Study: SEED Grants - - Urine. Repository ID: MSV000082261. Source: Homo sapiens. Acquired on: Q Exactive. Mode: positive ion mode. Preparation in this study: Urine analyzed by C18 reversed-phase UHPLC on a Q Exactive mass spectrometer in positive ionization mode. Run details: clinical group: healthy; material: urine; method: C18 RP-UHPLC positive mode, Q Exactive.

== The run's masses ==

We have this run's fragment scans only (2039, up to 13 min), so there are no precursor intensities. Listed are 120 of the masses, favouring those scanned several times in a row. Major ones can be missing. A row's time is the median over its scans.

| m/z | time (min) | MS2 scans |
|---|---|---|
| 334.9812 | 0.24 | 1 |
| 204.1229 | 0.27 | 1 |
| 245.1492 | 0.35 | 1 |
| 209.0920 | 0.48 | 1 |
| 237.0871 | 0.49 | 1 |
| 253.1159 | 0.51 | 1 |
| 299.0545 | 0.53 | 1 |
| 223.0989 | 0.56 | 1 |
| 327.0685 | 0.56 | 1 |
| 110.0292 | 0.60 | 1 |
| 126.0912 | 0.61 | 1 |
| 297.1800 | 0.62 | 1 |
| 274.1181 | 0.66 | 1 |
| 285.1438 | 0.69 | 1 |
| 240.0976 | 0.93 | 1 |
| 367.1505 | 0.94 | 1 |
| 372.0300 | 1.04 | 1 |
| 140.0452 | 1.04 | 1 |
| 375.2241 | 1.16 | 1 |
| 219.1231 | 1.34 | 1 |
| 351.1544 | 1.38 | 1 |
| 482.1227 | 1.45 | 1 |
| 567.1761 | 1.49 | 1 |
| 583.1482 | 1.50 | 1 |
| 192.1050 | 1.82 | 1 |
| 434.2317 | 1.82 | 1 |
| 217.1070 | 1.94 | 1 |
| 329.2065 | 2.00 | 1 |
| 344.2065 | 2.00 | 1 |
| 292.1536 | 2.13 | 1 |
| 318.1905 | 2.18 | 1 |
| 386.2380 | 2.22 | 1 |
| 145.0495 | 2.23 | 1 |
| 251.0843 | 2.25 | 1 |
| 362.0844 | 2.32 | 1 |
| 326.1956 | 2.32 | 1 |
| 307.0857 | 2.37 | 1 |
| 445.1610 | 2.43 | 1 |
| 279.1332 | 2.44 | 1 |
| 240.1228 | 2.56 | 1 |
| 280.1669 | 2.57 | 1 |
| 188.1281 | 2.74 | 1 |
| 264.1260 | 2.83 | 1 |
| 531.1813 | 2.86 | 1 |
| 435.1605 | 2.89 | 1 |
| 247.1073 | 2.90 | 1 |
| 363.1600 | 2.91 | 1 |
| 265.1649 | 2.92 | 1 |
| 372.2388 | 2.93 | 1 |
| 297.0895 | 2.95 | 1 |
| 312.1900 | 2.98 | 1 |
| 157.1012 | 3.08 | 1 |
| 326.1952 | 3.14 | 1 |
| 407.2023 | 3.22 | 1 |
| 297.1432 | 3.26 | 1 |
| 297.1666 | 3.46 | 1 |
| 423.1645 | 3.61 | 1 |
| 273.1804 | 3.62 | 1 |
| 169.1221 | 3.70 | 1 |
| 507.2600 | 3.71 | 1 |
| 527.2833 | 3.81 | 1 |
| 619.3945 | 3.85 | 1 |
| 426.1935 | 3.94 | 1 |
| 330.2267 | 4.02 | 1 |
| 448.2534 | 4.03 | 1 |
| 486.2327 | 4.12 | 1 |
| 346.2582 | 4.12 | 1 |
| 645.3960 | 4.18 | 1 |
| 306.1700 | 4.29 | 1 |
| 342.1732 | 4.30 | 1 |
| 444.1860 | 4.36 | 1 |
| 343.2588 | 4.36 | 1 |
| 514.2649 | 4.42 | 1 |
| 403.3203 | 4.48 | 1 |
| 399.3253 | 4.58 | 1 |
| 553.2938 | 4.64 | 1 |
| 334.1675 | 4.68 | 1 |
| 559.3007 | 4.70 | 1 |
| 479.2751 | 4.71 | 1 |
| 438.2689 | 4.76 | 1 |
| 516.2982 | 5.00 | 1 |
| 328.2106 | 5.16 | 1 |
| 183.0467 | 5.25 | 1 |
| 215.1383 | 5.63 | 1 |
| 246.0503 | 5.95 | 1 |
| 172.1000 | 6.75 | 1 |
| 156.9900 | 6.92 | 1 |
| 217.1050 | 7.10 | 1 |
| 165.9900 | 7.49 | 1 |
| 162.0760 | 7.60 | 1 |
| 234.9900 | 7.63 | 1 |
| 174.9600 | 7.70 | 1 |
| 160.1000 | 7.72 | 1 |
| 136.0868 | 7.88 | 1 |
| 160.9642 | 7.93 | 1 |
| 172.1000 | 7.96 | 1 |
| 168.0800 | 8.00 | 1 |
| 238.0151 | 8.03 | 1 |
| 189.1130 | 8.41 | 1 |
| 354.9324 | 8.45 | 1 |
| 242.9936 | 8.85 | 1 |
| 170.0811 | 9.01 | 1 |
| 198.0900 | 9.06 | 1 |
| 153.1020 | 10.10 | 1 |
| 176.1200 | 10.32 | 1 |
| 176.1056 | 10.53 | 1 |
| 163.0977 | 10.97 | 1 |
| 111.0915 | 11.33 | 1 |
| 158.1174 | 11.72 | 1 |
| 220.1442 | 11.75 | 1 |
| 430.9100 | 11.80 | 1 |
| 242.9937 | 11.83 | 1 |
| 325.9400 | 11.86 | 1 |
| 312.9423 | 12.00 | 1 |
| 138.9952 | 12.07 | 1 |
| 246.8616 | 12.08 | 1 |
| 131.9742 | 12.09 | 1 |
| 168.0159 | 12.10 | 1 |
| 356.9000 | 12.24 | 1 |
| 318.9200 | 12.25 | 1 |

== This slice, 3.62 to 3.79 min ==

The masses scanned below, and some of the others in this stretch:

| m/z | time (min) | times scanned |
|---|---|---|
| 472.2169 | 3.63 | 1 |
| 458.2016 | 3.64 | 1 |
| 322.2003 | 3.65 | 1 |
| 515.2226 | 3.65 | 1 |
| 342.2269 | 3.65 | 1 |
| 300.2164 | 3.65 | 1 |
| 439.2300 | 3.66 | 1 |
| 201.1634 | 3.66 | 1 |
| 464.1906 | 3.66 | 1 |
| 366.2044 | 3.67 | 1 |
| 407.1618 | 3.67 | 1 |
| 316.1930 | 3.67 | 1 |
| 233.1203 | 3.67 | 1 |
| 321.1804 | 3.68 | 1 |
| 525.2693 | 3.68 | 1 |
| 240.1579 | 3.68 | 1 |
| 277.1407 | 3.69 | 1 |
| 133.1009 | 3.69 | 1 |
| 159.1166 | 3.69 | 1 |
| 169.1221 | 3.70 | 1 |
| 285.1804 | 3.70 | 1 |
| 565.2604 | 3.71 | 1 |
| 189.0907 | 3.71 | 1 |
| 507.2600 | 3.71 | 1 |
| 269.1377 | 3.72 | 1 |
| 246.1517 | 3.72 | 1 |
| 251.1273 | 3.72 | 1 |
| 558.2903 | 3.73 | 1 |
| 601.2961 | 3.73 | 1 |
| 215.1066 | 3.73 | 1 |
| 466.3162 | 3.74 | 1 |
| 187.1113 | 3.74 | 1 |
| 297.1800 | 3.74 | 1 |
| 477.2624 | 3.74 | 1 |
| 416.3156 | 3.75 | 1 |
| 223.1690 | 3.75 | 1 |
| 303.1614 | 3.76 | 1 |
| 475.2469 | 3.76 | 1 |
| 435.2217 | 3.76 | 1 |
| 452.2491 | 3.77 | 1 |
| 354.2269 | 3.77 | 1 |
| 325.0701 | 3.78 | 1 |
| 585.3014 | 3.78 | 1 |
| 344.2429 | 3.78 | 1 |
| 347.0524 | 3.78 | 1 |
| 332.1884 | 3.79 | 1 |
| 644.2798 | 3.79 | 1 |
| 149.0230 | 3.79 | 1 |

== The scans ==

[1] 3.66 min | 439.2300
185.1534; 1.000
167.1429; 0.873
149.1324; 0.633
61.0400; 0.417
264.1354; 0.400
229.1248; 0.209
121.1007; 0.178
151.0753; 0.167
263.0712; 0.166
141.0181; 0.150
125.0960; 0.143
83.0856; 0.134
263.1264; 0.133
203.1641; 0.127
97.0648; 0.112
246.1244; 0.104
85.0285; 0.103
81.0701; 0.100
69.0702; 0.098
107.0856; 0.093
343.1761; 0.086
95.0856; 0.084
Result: By mass alone: 167.1429 C11H19O+, 149.1324 C11H17+, 125.0960 C8H13O+, 121.1007 C9H13+, 107.0856 C8H11+, 97.0648 C6H9O+, 95.0856 C7H11+, 85.0285 C4H5O2+, 83.0856 C6H11+, 81.0701 C6H9+, 69.0702 C5H9+.

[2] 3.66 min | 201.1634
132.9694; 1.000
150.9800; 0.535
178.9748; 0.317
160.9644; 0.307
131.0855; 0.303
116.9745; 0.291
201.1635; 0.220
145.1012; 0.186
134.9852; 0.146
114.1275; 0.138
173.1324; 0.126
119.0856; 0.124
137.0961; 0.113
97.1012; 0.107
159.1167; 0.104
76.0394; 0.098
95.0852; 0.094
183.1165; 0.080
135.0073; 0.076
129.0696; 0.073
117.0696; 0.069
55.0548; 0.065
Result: Composition C15H21+; not identified further. Some main peaks are unassigned, so the spectrum may be mixed.

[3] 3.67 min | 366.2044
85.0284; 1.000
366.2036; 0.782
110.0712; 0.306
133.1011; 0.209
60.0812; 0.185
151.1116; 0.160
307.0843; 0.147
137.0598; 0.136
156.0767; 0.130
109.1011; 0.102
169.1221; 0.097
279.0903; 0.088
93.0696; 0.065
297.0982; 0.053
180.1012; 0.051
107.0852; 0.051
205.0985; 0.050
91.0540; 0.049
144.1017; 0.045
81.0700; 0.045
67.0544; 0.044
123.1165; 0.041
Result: Formula candidates: C15H32N3O5S+, score 0.72. Top candidate: [M+H]+ of C15H31N3O5S. Assuming C15H32N3O5S+: fragment formulas: 180.1012 C10H14NO2+, 169.1221 C10H17O2+, 156.0767 C6H10N3O2+, 151.1116 C10H15O+, 144.1017 C7H14NO2+, 137.0598 C8H9O2+, 133.1011 C10H13+, 123.1165 C9H15+, 110.0712 C5H8N3+, 109.1011 C8H13+, 107.0852 C8H11+, 93.0696 C7H9+, 91.0540 C7H7+, 85.0284 C4H5O2+, 81.0700 C6H9+, 67.0544 C5H7+, 60.0812 C3H10N+.

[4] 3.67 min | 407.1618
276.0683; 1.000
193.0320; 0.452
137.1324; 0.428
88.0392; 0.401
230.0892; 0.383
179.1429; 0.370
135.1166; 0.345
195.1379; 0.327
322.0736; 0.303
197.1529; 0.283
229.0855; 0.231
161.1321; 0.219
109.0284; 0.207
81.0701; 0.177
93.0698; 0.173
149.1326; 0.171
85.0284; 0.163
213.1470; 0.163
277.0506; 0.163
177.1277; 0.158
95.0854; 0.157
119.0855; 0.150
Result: Ion formula probably C20H27N2O5S+.
Peak formulas, by exact mass:
- m/z 81.0701 C6H9+
- m/z 85.0284 C4H5O2+
- m/z 88.0392 C3H6NO2+
- m/z 93.0698 C7H9+
- m/z 95.0854 C7H11+
- m/z 109.0284 C6H5O2+
- m/z 119.0855 C9H11+
- m/z 135.1166 C10H15+
- m/z 137.1324 C10H17+
- m/z 149.1326 C11H17+
- m/z 161.1321 C12H17+
- m/z 177.1277 C12H17O+
- m/z 179.1429 C12H19O+
- m/z 193.0320 C10H9O2S+
- m/z 195.1379 C12H19O2+
- m/z 197.1529 C12H21O2+
- m/z 230.0892 C9H14N2O5+•
- m/z 276.0683 C14H14NO3S+ (loss of C6H13NO2)
- m/z 322.0736 C15H16NO5S+ (loss of C5H11N)

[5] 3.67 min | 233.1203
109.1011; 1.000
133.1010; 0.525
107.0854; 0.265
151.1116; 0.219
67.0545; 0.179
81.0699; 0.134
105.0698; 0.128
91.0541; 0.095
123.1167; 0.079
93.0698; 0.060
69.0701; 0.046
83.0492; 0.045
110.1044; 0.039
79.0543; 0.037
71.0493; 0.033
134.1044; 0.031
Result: Formula candidates: C11H21O3S+, score 0.78. Assuming C11H21O3S+: assigned ions: 151.1116 C10H15O+, 133.1010 C10H13+, 123.1167 C9H15+, 109.1011 C8H13+, 107.0854 C8H11+, 105.0698 C8H9+, 93.0698 C7H9+, 91.0541 C7H7+, 83.0492 C5H7O+, 81.0699 C6H9+, 69.0701 C5H9+, 67.0545 C5H7+.

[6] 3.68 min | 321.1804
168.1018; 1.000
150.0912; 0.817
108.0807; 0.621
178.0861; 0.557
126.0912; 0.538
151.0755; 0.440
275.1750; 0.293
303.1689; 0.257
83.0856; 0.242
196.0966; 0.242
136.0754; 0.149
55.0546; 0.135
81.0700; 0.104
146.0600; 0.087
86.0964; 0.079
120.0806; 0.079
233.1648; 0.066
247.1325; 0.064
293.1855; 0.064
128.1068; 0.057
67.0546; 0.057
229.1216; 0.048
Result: Ion C17H25N2O4+, likely [M+H]+ of C17H24N2O4; structure open.
Peak formulas, by exact mass:
- m/z 55.0546 C4H7+
- m/z 67.0546 C5H7+
- m/z 81.0700 C6H9+
- m/z 83.0856 C6H11+
- m/z 86.0964 C5H12N+
- m/z 108.0807 C7H10N+
- m/z 120.0806 C8H10N+
- m/z 126.0912 C7H12NO+ (loss of C10H13NO3)
- m/z 128.1068 C7H14NO+ (loss of C10H11NO3)
- m/z 136.0754 C8H10NO+ (loss of C9H15NO3)
- m/z 146.0600 C9H8NO+ (loss of C8H17NO3)
- m/z 150.0912 C9H12NO+ (loss of C8H13NO3)
- m/z 151.0755 C9H11O2+ (loss of C8H14N2O2)
- m/z 168.1018 C9H14NO2+ (loss of C8H11NO2)
- m/z 178.0861 C10H12NO2+ (loss of C7H13NO2)
- m/z 196.0966 C10H14NO3+ (loss of C7H11NO)
- m/z 229.1216 C15H17O2+ (loss of C2H8N2O2)
- m/z 233.1648 C14H21N2O+ (loss of C3H4O3)
- m/z 247.1325 C15H19O3+ (loss of C2H6N2O)
- m/z 275.1750 C16H23N2O2+ (loss of CH2O2)
- m/z 293.1855 C16H25N2O3+ (loss of CO)
- m/z 303.1689 C17H23N2O3+ (loss of H2O)

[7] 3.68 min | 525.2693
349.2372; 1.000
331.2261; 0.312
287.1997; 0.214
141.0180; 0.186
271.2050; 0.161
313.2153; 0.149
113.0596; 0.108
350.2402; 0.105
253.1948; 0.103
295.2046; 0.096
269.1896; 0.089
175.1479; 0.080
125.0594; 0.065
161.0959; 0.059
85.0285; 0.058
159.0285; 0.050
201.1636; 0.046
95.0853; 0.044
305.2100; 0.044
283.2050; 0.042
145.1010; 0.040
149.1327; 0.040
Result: Tentatively CC12CC(=O)C3C(CCC4CC(O)CCC43C)C1CCC2C(=O)COC1OC(C(=O)O)C(O)C(O)C1O or a related isomer (C27H40O10, [M+H]+). Class: Steroids and steroid derivatives.
Structure candidates for C27H40O10 [M+H]+, most likely first:
- CC12CC(=O)C3C(CCC4CC(O)CCC43C)C1CCC2C(=O)COC1OC(C(=O)O)C(O)C(O)C1O 28%
- something else 72%
Peak formulas, by exact mass:
- m/z 85.0285 C4H5O2+
- m/z 95.0853 C7H11+
- m/z 113.0596 C6H9O2+
- m/z 125.0594 C7H9O2+
- m/z 141.0180 C6H5O4+
- m/z 145.1010 C11H13+
- m/z 149.1327 C11H17+
- m/z 159.0285 C6H7O5+
- m/z 161.0959 C11H13O+
- m/z 175.1479 C13H19+
- m/z 201.1636 C15H21+
- m/z 253.1948 C19H25+
- m/z 269.1896 C19H25O+
- m/z 271.2050 C19H27O+
- m/z 283.2050 C20H27O+
- m/z 287.1997 C19H27O2+
- m/z 295.2046 C21H27O+
- m/z 305.2100 C19H29O3+
- m/z 313.2153 C21H29O2+
- m/z 331.2261 C21H31O3+ (loss of C6H10O7)
- m/z 349.2372 C21H33O4+ (loss of C6H8O6)

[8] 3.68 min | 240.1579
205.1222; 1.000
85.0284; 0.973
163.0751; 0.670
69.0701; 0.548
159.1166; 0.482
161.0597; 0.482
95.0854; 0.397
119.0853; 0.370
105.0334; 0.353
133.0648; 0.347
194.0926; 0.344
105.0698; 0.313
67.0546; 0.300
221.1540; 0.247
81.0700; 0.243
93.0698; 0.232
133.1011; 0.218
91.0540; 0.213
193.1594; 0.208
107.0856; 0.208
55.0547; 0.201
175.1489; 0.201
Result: Ion C13H22NO3+, likely [M+NH4]+ of C13H18O3; structure open.
Structure candidates for C13H18O3 [M+NH4]+, most likely first:
- 2-Hydroxyibuprofen, CC(C(=O)O)c1ccc(CC(C)(C)O)cc1 14%
- 1-Hydroxyibuprofen, CC(C(=O)O)c1ccc(C(O)C(C)C)cc1 3%
- something else 83%
Peak formulas, by exact mass:
- m/z 55.0547 C4H7+ (loss of C9H15NO3)
- m/z 67.0546 C5H7+ (loss of C8H15NO3)
- m/z 69.0701 C5H9+ (loss of C8H13NO3)
- m/z 81.0700 C6H9+ (loss of C7H13NO3)
- m/z 85.0284 C4H5O2+ (loss of C9H17NO)
- m/z 91.0540 C7H7+ (loss of C6H15NO3)
- m/z 93.0698 C7H9+ (loss of C6H13NO3)
- m/z 95.0854 C7H11+ (loss of C6H11NO3)
- m/z 105.0334 C7H5O+
- m/z 105.0698 C8H9+ (loss of C5H13NO3)
- m/z 107.0856 C8H11+ (loss of C5H11NO3)
- m/z 119.0853 C9H11+ (loss of C4H11NO3)
- m/z 133.1011 C10H13+ (loss of C3H9NO3)
- m/z 159.1166 C12H15+
- m/z 163.0751 C10H11O2+
- m/z 205.1222 C13H17O2+ (loss of H2O + NH3)

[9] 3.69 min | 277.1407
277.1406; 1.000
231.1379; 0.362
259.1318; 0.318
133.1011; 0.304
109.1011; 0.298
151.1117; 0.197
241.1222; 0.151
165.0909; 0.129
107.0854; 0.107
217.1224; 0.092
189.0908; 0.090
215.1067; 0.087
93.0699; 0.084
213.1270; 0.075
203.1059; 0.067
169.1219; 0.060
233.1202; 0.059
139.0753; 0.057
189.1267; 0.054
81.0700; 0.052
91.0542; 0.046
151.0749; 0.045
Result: Composition C14H22NaO4+; not identified further. Another ion of the same compound would help confirm this.
Peak formulas, by exact mass:
- m/z 81.0700 C6H9+ (loss of C8H13NaO4)
- m/z 91.0542 C7H7+ (loss of C7H15NaO4)
- m/z 93.0699 C7H9+ (loss of C7H13NaO4)
- m/z 107.0854 C8H11+ (loss of C6H11NaO4)
- m/z 109.1011 C8H13+ (loss of C6H9NaO4)
- m/z 133.1011 C10H13+ (loss of C4H9NaO4)
- m/z 139.0753 C8H11O2+ (loss of C6H11NaO2)
- m/z 151.0749 C9H11O2+ (loss of C5H11NaO2)
- m/z 151.1117 C10H15O+ (loss of C4H7NaO3)
- m/z 165.0909 C10H13O2+ (loss of C4H9NaO2)
- m/z 169.1219 C10H17O2+ (loss of C4H5NaO2)
- m/z 189.0908 C12H13O2+
- m/z 189.1267 C13H17O+
- m/z 203.1059 C13H15O2+
- m/z 217.1224 C14H17O2+
- m/z 277.1406 C14H22NaO4+ (precursor)

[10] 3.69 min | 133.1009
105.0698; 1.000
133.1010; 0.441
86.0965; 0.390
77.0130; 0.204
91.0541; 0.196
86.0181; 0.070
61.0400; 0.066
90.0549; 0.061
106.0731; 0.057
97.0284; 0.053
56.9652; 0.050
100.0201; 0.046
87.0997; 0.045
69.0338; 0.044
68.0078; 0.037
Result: Precursor loses C2H4 to 105.0698, C3H6 to 91.0541. By mass alone: 105.0698 C8H9+, 91.0541 C7H7+.

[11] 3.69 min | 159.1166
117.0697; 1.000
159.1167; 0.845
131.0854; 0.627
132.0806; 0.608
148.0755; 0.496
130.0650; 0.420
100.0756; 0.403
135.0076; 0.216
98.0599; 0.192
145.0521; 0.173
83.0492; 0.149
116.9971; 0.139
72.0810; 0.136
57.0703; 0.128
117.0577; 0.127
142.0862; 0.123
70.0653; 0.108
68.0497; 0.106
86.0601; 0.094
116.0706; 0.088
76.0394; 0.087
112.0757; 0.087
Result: Precursor loses C2H4 to 131.0854, C3H6 to 117.0697. By mass alone: 131.0854 C10H11+, 117.0697 C9H9+, 57.0703 C4H9+.

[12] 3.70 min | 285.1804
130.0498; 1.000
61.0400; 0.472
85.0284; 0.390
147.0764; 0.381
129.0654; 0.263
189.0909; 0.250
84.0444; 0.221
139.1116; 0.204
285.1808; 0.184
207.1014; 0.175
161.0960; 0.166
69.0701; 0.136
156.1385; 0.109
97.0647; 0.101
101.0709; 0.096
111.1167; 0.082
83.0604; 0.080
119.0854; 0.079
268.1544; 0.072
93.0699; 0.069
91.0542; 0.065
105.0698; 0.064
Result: Tentatively the lipid FA 9:1 amide of glutamine (C14H24N2O4, [M+H]+).
Peak formulas, by exact mass:
- m/z 69.0701 C5H9+
- m/z 83.0604 C4H7N2+
- m/z 84.0444 C4H6NO+
- m/z 85.0284 C4H5O2+
- m/z 91.0542 C7H7+ (loss of C7H18N2O4)
- m/z 93.0699 C7H9+ (loss of C7H16N2O4)
- m/z 97.0647 C6H9O+ (loss of C8H16N2O3)
- m/z 101.0709 C4H9N2O+ (loss of C10H16O3)
- m/z 105.0698 C8H9+ (loss of C6H16N2O4)
- m/z 111.1167 C8H15+ (loss of C6H10N2O4)
- m/z 119.0854 C9H11+ (loss of C5H14N2O4)
- m/z 129.0654 C5H9N2O2+ (loss of C9H16O2)
- m/z 130.0498 C5H8NO3+ (loss of C9H17NO)
- m/z 139.1116 C9H15O+ (loss of C5H10N2O3)
- m/z 147.0764 C5H11N2O3+ (loss of C9H14O)
- m/z 156.1385 C9H18NO+ (loss of C5H7NO3)
- m/z 161.0960 C11H13O+
- m/z 189.0909 C12H13O2+
- m/z 207.1014 C12H15O3+
- m/z 268.1544 C14H22NO4+ (loss of NH3)
- m/z 285.1808 C14H25N2O4+ (precursor)

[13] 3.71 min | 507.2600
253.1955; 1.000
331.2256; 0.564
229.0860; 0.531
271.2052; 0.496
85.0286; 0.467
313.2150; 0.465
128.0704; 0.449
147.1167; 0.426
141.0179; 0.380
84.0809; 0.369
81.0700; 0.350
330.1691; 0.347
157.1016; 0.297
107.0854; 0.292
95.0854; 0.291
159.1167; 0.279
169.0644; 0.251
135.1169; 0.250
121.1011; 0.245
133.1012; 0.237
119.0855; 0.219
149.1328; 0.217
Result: By mass alone: 159.1167 C12H15+, 157.1016 C12H13+, 149.1328 C11H17+, 147.1167 C11H15+, 135.1169 C10H15+, 133.1012 C10H13+, 121.1011 C9H13+, 119.0855 C9H11+, 107.0854 C8H11+, 95.0854 C7H11+, 85.0286 C4H5O2+, 84.0809 C5H10N+, 81.0700 C6H9+.

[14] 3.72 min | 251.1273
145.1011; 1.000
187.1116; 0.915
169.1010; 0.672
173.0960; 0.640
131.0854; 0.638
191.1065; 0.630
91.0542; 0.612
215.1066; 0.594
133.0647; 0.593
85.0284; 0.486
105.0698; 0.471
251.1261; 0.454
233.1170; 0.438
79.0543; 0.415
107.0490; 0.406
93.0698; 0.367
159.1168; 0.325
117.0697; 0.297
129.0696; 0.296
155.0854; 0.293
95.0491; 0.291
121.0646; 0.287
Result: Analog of Verrucarol (CC1=CC2OC3CC(O)C(C)(C2(CO)CC1)C31CO1); mass difference -16.0313, -CH4. Formula C14H18O4, [M+H]+. The formula is firmer than the structure.
Peak formulas, by exact mass:
- m/z 79.0543 C6H7+ (loss of C8H12O4)
- m/z 91.0542 C7H7+ (loss of C7H12O4)
- m/z 93.0698 C7H9+ (loss of C7H10O4)
- m/z 95.0491 C6H7O+ (loss of C8H12O3)
- m/z 105.0698 C8H9+ (loss of C6H10O4)
- m/z 107.0490 C7H7O+ (loss of C7H12O3)
- m/z 117.0697 C9H9+ (loss of C5H10O4)
- m/z 121.0646 C8H9O+ (loss of C6H10O3)
- m/z 129.0696 C10H9+ (loss of C4H10O4)
- m/z 131.0854 C10H11+ (loss of C4H8O4)
- m/z 145.1011 C11H13+ (loss of C3H6O4)
- m/z 155.0854 C12H11+
- m/z 159.1168 C12H15+ (loss of C2H4O4)
- m/z 169.1010 C13H13+
- m/z 173.0960 C12H13O+ (loss of C2H6O3)
- m/z 187.1116 C13H15O+ (loss of CH2O2 + H2O)
- m/z 215.1066 C14H15O2+ (loss of 2 H2O)
- m/z 233.1170 C14H17O3+ (loss of H2O)
- m/z 251.1261 C14H19O4+ (precursor)

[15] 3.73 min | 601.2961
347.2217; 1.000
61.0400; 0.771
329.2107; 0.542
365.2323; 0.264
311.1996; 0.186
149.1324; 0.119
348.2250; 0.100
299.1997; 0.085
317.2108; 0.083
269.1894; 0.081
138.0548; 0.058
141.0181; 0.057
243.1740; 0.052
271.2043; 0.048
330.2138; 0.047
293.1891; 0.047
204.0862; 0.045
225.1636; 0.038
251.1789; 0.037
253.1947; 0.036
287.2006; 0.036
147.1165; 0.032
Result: By mass alone: 149.1324 C11H17+, 138.0548 C7H8NO2+. Formula candidates: C28H45N2O12+, score 0.26.

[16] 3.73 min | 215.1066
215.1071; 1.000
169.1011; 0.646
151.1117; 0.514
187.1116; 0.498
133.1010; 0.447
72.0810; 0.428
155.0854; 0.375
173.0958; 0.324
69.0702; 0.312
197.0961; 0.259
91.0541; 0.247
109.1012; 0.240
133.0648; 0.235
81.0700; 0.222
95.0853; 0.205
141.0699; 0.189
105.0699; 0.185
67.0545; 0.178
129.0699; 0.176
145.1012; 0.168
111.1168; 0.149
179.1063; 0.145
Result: Composition C14H15O2+; not identified further.
Peak formulas, by exact mass:
- m/z 67.0545 C5H7+ (loss of C9H8O2)
- m/z 69.0702 C5H9+ (loss of C9H6O2)
- m/z 81.0700 C6H9+ (loss of C8H6O2)
- m/z 91.0541 C7H7+ (loss of C7H8O2)
- m/z 95.0853 C7H11+ (loss of C7H4O2)
- m/z 105.0699 C8H9+ (loss of C6H6O2)
- m/z 129.0699 C10H9+ (loss of C4H6O2)
- m/z 133.0648 C9H9O+ (loss of C5H6O)
- m/z 133.1010 C10H13+ (loss of C4H2O2)
- m/z 141.0699 C11H9+ (loss of C3H6O2)
- m/z 145.1012 C11H13+ (loss of C3H2O2)
- m/z 155.0854 C12H11+ (loss of C2H4O2)
- m/z 169.1011 C13H13+ (loss of CH2O2)
- m/z 173.0958 C12H13O+ (loss of C2H2O)
- m/z 187.1116 C13H15O+ (loss of CO)
- m/z 197.0961 C14H13O+ (loss of H2O)
- m/z 215.1071 C14H15O2+ (precursor)

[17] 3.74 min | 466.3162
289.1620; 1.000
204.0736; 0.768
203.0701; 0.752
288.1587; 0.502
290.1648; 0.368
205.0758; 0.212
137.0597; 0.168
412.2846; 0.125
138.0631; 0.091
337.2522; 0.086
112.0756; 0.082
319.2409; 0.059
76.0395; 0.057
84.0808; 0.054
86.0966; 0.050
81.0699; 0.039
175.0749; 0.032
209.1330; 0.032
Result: Composition C26H44NO6+; not identified further. This scan alone may not settle the call.

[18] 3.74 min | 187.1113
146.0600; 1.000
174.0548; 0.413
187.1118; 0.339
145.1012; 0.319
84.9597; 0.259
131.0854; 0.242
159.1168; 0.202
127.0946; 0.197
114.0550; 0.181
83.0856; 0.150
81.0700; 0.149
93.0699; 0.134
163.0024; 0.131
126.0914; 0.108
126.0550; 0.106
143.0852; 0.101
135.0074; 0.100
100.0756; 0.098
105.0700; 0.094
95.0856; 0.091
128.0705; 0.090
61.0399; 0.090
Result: Composition C13H15O+; not identified further. This scan alone may not settle the call.

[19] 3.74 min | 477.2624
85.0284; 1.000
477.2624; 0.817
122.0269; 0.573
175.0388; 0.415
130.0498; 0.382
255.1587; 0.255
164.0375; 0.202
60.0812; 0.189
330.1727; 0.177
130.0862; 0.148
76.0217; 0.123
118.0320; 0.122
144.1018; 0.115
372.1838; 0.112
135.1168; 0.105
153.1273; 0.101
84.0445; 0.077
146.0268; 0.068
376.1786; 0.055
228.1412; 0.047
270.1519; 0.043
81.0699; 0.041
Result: Ion C22H41N2O7S+, likely [M+H]+ of C22H40N2O7S; structure open.
Peak formulas, by exact mass:
- m/z 60.0812 C3H10N+
- m/z 76.0217 C2H6NS+
- m/z 81.0699 C6H9+
- m/z 84.0445 C4H6NO+
- m/z 85.0284 C4H5O2+
- m/z 118.0320 C4H8NOS+
- m/z 122.0269 C3H8NO2S+
- m/z 130.0498 C5H8NO3+
- m/z 130.0862 C6H12NO2+
- m/z 135.1168 C10H15+
- m/z 144.1018 C7H14NO2+
- m/z 146.0268 C5H8NO2S+
- m/z 153.1273 C10H17O+
- m/z 164.0375 C5H10NO3S+
- m/z 175.0388 C10H7O3+
- m/z 228.1412 C12H22NOS+
- m/z 255.1587 C14H23O4+
- m/z 270.1519 C14H24NO2S+
- m/z 330.1727 C16H28NO4S+ (loss of C6H13NO3)
- m/z 372.1838 C18H30NO5S+ (loss of C4H11NO2)
- m/z 376.1786 C17H30NO6S+ (loss of C5H11NO)
- m/z 477.2624 C22H41N2O7S+ (precursor)

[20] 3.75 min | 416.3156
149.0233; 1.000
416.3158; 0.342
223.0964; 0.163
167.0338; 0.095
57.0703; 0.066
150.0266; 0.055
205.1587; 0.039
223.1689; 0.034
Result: By mass alone: 57.0703 C4H9+. Formula candidates: C26H42NO3+, score 0.42.

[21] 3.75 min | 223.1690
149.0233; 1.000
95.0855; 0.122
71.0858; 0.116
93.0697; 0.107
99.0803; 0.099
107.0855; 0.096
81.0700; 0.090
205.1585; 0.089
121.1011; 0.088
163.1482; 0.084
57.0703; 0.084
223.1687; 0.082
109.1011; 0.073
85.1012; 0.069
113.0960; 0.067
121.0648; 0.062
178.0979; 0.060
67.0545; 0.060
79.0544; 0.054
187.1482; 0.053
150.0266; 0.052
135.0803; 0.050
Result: Composition C14H23O2+; not identified further. Some main peaks are unassigned, so the spectrum may be mixed.

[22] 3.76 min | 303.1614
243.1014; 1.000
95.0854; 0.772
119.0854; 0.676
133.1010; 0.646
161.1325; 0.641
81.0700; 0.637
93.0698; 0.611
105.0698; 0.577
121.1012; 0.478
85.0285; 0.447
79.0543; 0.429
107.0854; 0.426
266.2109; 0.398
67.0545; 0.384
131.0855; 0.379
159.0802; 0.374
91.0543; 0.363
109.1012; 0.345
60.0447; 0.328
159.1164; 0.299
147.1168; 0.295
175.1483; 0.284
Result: By mass alone: 161.1325 C12H17+, 159.1164 C12H15+, 147.1168 C11H15+, 133.1010 C10H13+, 131.0855 C10H11+, 121.1012 C9H13+, 119.0854 C9H11+, 109.1012 C8H13+, 107.0854 C8H11+, 105.0698 C8H9+, 95.0854 C7H11+, 93.0698 C7H9+, 91.0543 C7H7+, 85.0285 C4H5O2+, 81.0700 C6H9+, 79.0543 C6H7+, 67.0545 C5H7+, 60.0447 C2H6NO+.

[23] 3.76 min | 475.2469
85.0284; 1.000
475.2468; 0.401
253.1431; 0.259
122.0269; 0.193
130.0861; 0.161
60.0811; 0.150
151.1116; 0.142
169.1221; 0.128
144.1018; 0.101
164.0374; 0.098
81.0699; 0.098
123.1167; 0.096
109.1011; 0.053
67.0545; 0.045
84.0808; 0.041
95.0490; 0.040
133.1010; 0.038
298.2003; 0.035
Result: Ion C22H39N2O7S+, likely [M+H]+ of C22H38N2O7S; structure open.
Structure candidates for C22H38N2O7S [M+H]+, most likely first:
- CCCCCC=CC(CC(=O)OC(CC(=O)[O-])C[N+](C)(C)C)SCC(NC(C)=O)C(=O)O (in silico) 15%
- something else 85%
Peak formulas, by exact mass:
- m/z 60.0811 C3H10N+
- m/z 67.0545 C5H7+
- m/z 81.0699 C6H9+
- m/z 84.0808 C5H10N+
- m/z 85.0284 C4H5O2+
- m/z 95.0490 C6H7O+
- m/z 109.1011 C8H13+
- m/z 122.0269 C3H8NO2S+
- m/z 123.1167 C9H15+
- m/z 130.0861 C6H12NO2+
- m/z 144.1018 C7H14NO2+
- m/z 151.1116 C10H15O+
- m/z 164.0374 C5H10NO3S+
- m/z 169.1221 C10H17O2+
- m/z 253.1431 C14H21O4+
- m/z 475.2468 C22H39N2O7S+ (precursor)

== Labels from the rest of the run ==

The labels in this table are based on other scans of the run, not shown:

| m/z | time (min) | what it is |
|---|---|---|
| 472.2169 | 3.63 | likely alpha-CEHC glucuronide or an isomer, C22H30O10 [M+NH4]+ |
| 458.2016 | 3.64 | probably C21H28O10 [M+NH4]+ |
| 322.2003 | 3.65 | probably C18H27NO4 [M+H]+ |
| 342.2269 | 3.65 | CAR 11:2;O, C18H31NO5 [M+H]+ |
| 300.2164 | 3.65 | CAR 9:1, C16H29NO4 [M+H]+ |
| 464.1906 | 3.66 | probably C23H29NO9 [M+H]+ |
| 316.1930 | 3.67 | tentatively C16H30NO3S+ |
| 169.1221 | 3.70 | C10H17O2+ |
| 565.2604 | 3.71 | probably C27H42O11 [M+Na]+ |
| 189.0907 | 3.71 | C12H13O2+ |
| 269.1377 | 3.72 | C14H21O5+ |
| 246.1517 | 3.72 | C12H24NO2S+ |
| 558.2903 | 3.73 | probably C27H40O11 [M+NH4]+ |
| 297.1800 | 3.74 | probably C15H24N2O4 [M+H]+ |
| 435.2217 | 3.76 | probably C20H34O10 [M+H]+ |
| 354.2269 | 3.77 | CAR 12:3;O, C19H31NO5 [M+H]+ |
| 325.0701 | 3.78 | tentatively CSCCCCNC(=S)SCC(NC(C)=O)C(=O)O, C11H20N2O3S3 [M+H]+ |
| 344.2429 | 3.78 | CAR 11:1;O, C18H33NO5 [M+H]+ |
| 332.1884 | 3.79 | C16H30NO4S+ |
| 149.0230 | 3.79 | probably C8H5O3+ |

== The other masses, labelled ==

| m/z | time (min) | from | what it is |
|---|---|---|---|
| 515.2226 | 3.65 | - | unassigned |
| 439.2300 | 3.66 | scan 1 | unassigned |
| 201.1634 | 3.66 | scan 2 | probably C15H21+ (the spectrum may be mixed) |
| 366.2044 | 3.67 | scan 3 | unassigned |
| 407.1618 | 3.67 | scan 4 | tentatively C20H27N2O5S+ |
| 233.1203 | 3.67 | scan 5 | unassigned |
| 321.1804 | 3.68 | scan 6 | probably C17H24N2O4 [M+H]+ |
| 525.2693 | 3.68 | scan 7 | tentatively CC12CC(=O)C3C(CCC4CC(O)CCC43C)C1CCC2C(=O)COC1OC(C(=O)O)C(O)C(O)C1O or an isomer, C27H40O10 [M+H]+ |
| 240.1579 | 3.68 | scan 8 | probably C13H18O3 [M+NH4]+ |
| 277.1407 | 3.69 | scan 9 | probably C14H22NaO4+ |
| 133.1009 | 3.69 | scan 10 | unassigned |
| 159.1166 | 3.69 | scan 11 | unassigned |
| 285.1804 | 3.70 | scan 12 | tentatively FA 9:1 amide of glutamine, C14H24N2O4 [M+H]+ |
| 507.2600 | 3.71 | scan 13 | unassigned |
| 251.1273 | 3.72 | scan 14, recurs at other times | probably C14H18O4 [M+H]+ (perhaps background, or a peak's tail) |
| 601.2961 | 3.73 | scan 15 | unassigned |
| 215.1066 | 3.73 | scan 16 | C14H15O2+ |
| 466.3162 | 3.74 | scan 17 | probably C26H44NO6+ |
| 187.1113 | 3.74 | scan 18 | probably C13H15O+ |
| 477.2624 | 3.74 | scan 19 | probably C22H40N2O7S [M+H]+ |
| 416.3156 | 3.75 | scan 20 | unassigned |
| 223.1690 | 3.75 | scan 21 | probably C14H23O2+ (the spectrum may be mixed) |
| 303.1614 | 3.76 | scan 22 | unassigned |
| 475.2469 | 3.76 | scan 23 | probably C22H38N2O7S [M+H]+ |
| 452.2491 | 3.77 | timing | probably [M+NH4]+ of the molecule that gives 435.2217 (C20H34O10) |
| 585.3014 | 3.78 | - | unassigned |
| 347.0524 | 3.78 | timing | probably [M+Na]+ of the molecule that gives 325.0701 (tentatively CSCCCCNC(=S)SCC(NC(C)=O)C(=O)O) |
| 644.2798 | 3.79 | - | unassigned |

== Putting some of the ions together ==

- At 3.76 min, 2 masses probably come from one molecule, C20H34O10: 435.2217 [M+H]+ and 452.2491 [M+NH4]+.
- At 3.78 min, 2 masses probably come from one molecule, tentatively CSCCCCNC(=S)SCC(NC(C)=O)C(=O)O (C11H20N2O3S3): 325.0701 [M+H]+ and 347.0524 [M+Na]+.